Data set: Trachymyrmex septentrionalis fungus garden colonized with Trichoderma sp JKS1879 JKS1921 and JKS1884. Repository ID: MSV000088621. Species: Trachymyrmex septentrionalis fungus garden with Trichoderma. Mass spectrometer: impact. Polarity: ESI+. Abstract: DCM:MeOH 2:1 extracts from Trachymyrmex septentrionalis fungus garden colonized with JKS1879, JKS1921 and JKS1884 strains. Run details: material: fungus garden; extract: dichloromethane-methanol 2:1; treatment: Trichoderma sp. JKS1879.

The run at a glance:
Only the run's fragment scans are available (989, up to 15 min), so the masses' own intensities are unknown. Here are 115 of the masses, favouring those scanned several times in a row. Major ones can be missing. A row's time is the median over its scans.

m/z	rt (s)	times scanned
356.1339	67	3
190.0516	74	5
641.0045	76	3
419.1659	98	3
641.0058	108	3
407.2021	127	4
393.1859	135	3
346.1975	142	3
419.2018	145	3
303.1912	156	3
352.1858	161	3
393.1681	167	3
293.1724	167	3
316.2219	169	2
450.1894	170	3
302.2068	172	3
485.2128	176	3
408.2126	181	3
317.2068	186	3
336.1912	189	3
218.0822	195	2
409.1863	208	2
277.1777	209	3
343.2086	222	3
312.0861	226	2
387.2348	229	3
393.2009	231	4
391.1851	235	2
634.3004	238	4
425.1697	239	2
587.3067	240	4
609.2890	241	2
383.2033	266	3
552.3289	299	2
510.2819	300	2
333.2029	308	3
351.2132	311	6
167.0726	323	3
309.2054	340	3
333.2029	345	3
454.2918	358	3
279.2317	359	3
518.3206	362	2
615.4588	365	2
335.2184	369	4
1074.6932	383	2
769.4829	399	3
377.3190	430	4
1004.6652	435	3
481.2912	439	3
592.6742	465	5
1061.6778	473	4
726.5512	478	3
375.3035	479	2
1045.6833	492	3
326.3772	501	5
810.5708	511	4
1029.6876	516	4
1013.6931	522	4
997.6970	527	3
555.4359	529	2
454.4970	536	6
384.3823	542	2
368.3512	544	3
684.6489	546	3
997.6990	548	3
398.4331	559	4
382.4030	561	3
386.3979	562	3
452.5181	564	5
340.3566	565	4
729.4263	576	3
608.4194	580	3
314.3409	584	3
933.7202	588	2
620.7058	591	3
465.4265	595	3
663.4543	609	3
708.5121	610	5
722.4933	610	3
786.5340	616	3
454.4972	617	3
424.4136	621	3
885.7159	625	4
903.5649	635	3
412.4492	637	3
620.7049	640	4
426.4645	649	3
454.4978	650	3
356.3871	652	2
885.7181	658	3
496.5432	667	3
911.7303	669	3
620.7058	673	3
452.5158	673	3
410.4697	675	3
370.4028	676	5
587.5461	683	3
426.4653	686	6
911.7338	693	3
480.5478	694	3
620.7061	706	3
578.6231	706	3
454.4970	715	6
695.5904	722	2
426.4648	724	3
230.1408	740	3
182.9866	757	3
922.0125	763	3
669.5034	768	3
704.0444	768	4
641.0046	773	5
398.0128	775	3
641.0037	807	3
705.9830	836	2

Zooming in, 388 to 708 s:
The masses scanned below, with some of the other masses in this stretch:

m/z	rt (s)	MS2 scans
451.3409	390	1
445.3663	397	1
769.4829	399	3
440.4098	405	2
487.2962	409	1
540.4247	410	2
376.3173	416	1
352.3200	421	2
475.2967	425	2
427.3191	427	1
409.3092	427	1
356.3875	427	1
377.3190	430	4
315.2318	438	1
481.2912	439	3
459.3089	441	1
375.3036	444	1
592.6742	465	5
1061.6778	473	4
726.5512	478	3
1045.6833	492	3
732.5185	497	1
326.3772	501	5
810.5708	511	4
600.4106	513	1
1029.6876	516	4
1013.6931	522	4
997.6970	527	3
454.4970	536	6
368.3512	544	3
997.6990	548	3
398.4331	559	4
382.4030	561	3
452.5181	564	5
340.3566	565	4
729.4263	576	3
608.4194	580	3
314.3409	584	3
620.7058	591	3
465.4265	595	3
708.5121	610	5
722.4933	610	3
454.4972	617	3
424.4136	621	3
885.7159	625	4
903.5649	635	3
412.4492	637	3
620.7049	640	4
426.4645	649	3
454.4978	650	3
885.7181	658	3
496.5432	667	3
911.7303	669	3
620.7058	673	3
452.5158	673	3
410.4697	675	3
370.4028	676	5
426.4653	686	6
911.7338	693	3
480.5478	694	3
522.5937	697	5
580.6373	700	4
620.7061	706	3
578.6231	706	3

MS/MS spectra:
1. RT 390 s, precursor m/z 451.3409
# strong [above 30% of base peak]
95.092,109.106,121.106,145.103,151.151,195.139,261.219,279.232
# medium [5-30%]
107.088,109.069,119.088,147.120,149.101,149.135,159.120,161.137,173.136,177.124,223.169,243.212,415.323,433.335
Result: Ion formula probably C27H47O5+. Some main peaks are unassigned, so the spectrum may be mixed.

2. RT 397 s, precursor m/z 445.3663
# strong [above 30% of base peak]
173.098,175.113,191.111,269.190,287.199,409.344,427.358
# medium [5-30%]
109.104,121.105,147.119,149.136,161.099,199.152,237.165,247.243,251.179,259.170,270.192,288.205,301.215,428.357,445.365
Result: Mass differences fit H2O to 427.358.

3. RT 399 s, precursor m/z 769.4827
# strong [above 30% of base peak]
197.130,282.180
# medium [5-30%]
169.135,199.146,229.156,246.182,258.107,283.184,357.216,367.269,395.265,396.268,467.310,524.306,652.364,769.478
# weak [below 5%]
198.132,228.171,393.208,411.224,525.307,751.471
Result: Ion formula probably C36H65N8O10+. (p = 0.60).
Peak assignments: 769.478 C36H65N8O10+ precursor | 652.364 C31H50N5O10+ | 524.306 C20H42N7O9+ | 258.107 C5H16N5O7+ | 246.182 C11H24N3O3+ | 229.156 C11H21N2O3+ | 199.146 C10H19N2O2+ | 197.130 C10H17N2O2+ | 169.135 C9H17N2O+

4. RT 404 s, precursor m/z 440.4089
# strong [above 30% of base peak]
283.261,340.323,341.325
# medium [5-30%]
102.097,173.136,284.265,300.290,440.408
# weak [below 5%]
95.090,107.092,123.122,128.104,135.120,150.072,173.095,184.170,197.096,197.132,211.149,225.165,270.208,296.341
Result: Ion formula probably C27H54NO3+. A better scan would help confirm this.

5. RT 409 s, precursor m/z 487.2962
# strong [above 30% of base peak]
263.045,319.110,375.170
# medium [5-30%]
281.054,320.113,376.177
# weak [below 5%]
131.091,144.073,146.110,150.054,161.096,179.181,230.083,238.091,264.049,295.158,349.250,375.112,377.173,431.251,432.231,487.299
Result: The ion is C29H44O4P+. A better scan would help confirm this.

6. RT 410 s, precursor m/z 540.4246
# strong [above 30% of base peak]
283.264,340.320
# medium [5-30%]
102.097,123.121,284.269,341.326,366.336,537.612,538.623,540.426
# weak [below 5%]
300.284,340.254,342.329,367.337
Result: The ion is C31H58NO6+. A better scan would help confirm this.

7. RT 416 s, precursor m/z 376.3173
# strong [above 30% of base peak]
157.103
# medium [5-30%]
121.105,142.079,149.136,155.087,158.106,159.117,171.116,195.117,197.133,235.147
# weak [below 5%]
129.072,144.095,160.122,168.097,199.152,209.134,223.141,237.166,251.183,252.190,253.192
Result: Small ions: 159.117 C12H15+, 157.103 C12H13+, 155.087 C12H11+. Ranked ion formulas (unconfirmed): C24H42NO2+, score 0.25.

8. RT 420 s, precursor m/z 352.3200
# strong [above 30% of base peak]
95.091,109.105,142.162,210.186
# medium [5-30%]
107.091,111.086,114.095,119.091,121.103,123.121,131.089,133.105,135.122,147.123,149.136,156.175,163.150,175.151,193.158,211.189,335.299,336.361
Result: Ion formula probably C22H42NO2+. A better scan would help confirm this. Some main peaks are unassigned, so the spectrum may be mixed.

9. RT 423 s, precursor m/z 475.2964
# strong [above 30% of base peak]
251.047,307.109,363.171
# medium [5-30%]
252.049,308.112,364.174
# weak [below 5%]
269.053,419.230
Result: [M+H]+ of C28H43O4P; best candidate, uncertain: bis(2,4-ditert-butylphenyl) hydrogen phosphate, CC(C)(C)c1ccc(OP(=O)(O)Oc2ccc(C(C)(C)C)cc2C(C)(C)C)c(C(C)(C)C)c1. (p = 0.54). Class: Organic phosphoric acids and derivatives. A better scan would help confirm this.
Chance of each structure for C28H43O4P [M+H]+: bis(2,4-ditert-butylphenyl) hydrogen phosphate, CC(C)(C)c1ccc(OP(=O)(O)Oc2ccc(C(C)(C)C)cc2C(C)(C)C)c(C(C)(C)C)c1 (0.54) | none of these (0.46)
Peak assignments: 363.171 C20H28O4P+ | 251.047 C12H12O4P+

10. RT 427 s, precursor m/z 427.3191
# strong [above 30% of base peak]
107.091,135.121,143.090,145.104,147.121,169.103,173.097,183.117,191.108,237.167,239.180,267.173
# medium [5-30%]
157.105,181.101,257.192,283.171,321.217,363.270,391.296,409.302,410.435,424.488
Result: Ion formula probably C28H43O3+. A better scan would help confirm this.

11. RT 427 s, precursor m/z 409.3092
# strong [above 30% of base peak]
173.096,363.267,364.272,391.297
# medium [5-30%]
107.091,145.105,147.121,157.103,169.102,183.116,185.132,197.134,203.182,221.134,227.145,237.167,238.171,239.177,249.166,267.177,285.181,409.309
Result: Ion formula probably C28H41O2+. A better scan would help confirm this.

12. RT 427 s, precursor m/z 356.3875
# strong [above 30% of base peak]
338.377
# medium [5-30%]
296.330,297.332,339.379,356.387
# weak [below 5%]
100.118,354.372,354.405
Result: The ion is C23H50NO+. A better scan would help confirm this.

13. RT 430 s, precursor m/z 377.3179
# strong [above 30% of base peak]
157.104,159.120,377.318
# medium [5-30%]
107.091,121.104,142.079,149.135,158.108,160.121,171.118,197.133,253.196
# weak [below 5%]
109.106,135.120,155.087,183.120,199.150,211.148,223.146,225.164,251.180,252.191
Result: Ion formula probably C23H46KO+. This ion alone may not settle the call. Some main peaks are unassigned, so the spectrum may be mixed.

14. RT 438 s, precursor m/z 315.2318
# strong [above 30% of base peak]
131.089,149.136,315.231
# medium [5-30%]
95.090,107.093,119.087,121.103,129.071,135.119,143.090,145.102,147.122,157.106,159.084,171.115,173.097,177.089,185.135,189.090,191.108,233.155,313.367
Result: Ion formula probably C21H31O2+. Some main peaks are unassigned, so the spectrum may be mixed.

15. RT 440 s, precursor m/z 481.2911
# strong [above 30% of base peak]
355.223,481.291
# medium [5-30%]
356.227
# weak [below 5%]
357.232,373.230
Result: Ion formula probably C28H42NaO5+. A better scan would help confirm this.

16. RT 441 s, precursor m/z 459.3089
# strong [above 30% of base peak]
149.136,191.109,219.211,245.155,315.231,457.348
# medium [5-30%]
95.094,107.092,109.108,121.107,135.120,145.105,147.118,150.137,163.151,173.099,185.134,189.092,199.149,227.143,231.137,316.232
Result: Small ions: 147.118 C11H15+.

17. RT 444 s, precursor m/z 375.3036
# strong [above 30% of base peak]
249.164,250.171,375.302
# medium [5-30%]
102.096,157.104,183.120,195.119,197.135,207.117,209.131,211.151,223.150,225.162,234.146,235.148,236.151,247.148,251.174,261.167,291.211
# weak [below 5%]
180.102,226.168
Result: Ranked ion formulas (unconfirmed): C20H43N2O2S+, score 0.14.

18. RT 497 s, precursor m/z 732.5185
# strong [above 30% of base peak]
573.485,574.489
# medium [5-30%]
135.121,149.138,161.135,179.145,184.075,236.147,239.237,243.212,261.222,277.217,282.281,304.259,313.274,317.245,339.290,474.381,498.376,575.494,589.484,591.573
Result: Ion formula probably C39H75NO9P+. (p = 0.61).
Peak assignments: 589.484 C37H65O5+ | 498.376 C28H53NO4P+ | 474.381 C26H52NO6+ | 339.290 C21H39O3+ | 313.274 C19H37O3+ | 282.281 C18H36NO+ | 277.217 C18H29O2+ | 261.222 C18H29O+ | 243.212 C18H27+ | 239.237 C16H31O+ | 184.075 C5H15NO4P+ | 179.145 C12H19O+

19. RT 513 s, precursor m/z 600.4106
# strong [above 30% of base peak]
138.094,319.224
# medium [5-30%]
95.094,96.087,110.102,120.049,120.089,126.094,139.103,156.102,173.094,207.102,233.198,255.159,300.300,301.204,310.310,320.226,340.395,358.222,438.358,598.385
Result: Mass differences fit C6H10O5 to 438.358.

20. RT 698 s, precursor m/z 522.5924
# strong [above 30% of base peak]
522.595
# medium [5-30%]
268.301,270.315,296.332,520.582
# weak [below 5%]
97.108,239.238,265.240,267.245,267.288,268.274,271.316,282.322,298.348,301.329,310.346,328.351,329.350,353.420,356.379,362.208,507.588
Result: Ranked ion formulas (unconfirmed): C36H76N+, score 0.40.

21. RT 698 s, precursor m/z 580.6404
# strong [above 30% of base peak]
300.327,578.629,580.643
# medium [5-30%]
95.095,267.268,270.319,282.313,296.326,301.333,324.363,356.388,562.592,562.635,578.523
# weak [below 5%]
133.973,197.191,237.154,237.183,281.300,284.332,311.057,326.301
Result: Ion formula probably C39H82NO+. A better scan would help confirm this.

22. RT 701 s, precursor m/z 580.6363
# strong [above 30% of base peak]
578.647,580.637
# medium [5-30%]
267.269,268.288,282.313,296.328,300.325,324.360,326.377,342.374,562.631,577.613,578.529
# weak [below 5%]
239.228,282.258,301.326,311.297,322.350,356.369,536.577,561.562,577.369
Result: Ion formula probably C39H82NO+. A better scan would help confirm this.

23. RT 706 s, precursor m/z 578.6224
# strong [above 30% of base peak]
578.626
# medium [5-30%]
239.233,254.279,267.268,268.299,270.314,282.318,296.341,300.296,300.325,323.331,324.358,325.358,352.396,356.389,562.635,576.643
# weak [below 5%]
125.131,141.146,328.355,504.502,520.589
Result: Ion formula probably C39H80NO+.

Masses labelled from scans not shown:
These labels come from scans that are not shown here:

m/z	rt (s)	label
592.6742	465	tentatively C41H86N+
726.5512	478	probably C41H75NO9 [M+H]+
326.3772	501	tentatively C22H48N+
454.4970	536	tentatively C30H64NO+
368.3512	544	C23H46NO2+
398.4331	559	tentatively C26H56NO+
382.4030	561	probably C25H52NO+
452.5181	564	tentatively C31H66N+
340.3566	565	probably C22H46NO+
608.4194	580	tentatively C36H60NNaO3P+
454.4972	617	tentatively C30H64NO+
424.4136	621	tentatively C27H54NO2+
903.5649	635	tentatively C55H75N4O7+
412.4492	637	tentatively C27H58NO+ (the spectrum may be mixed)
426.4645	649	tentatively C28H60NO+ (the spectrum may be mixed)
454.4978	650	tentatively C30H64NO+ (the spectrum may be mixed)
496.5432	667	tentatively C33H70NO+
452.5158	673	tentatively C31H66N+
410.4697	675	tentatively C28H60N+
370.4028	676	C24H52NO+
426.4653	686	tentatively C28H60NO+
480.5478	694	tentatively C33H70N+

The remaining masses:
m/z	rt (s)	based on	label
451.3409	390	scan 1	tentatively C27H47O5+ (the spectrum may be mixed)
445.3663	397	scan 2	not assigned
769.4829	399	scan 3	tentatively C36H65N8O10+
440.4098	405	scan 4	tentatively C27H54NO3+
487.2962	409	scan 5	probably C29H44O4P+
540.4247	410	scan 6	probably C31H58NO6+
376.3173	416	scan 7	not assigned
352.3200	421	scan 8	tentatively C22H42NO2+ (the spectrum may be mixed)
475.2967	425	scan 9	tentatively bis(2,4-ditert-butylphenyl) hydrogen phosphate, C28H43O4P [M+H]+, usually a lab contaminant
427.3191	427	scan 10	tentatively C28H43O3+
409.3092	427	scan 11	tentatively C28H41O2+
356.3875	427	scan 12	probably C23H50NO+
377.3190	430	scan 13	tentatively C23H46KO+ (the spectrum may be mixed)
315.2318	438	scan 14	tentatively C21H31O2+ (the spectrum may be mixed)
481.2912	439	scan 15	tentatively C28H42NaO5+
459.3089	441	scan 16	not assigned
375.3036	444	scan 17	not assigned
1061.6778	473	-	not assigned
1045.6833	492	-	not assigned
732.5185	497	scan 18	tentatively C39H75NO9P+
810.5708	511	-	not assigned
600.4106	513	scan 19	not assigned
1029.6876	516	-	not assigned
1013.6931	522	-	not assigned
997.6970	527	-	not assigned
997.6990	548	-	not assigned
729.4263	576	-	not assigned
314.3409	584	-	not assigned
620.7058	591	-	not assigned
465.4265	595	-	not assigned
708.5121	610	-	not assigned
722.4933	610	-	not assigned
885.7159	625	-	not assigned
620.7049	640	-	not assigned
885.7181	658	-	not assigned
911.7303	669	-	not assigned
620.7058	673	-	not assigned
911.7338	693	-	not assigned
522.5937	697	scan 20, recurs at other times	not assigned (perhaps background, or a peak's tail)
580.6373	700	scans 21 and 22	tentatively C39H82NO+
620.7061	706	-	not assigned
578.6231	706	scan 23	tentatively C39H80NO+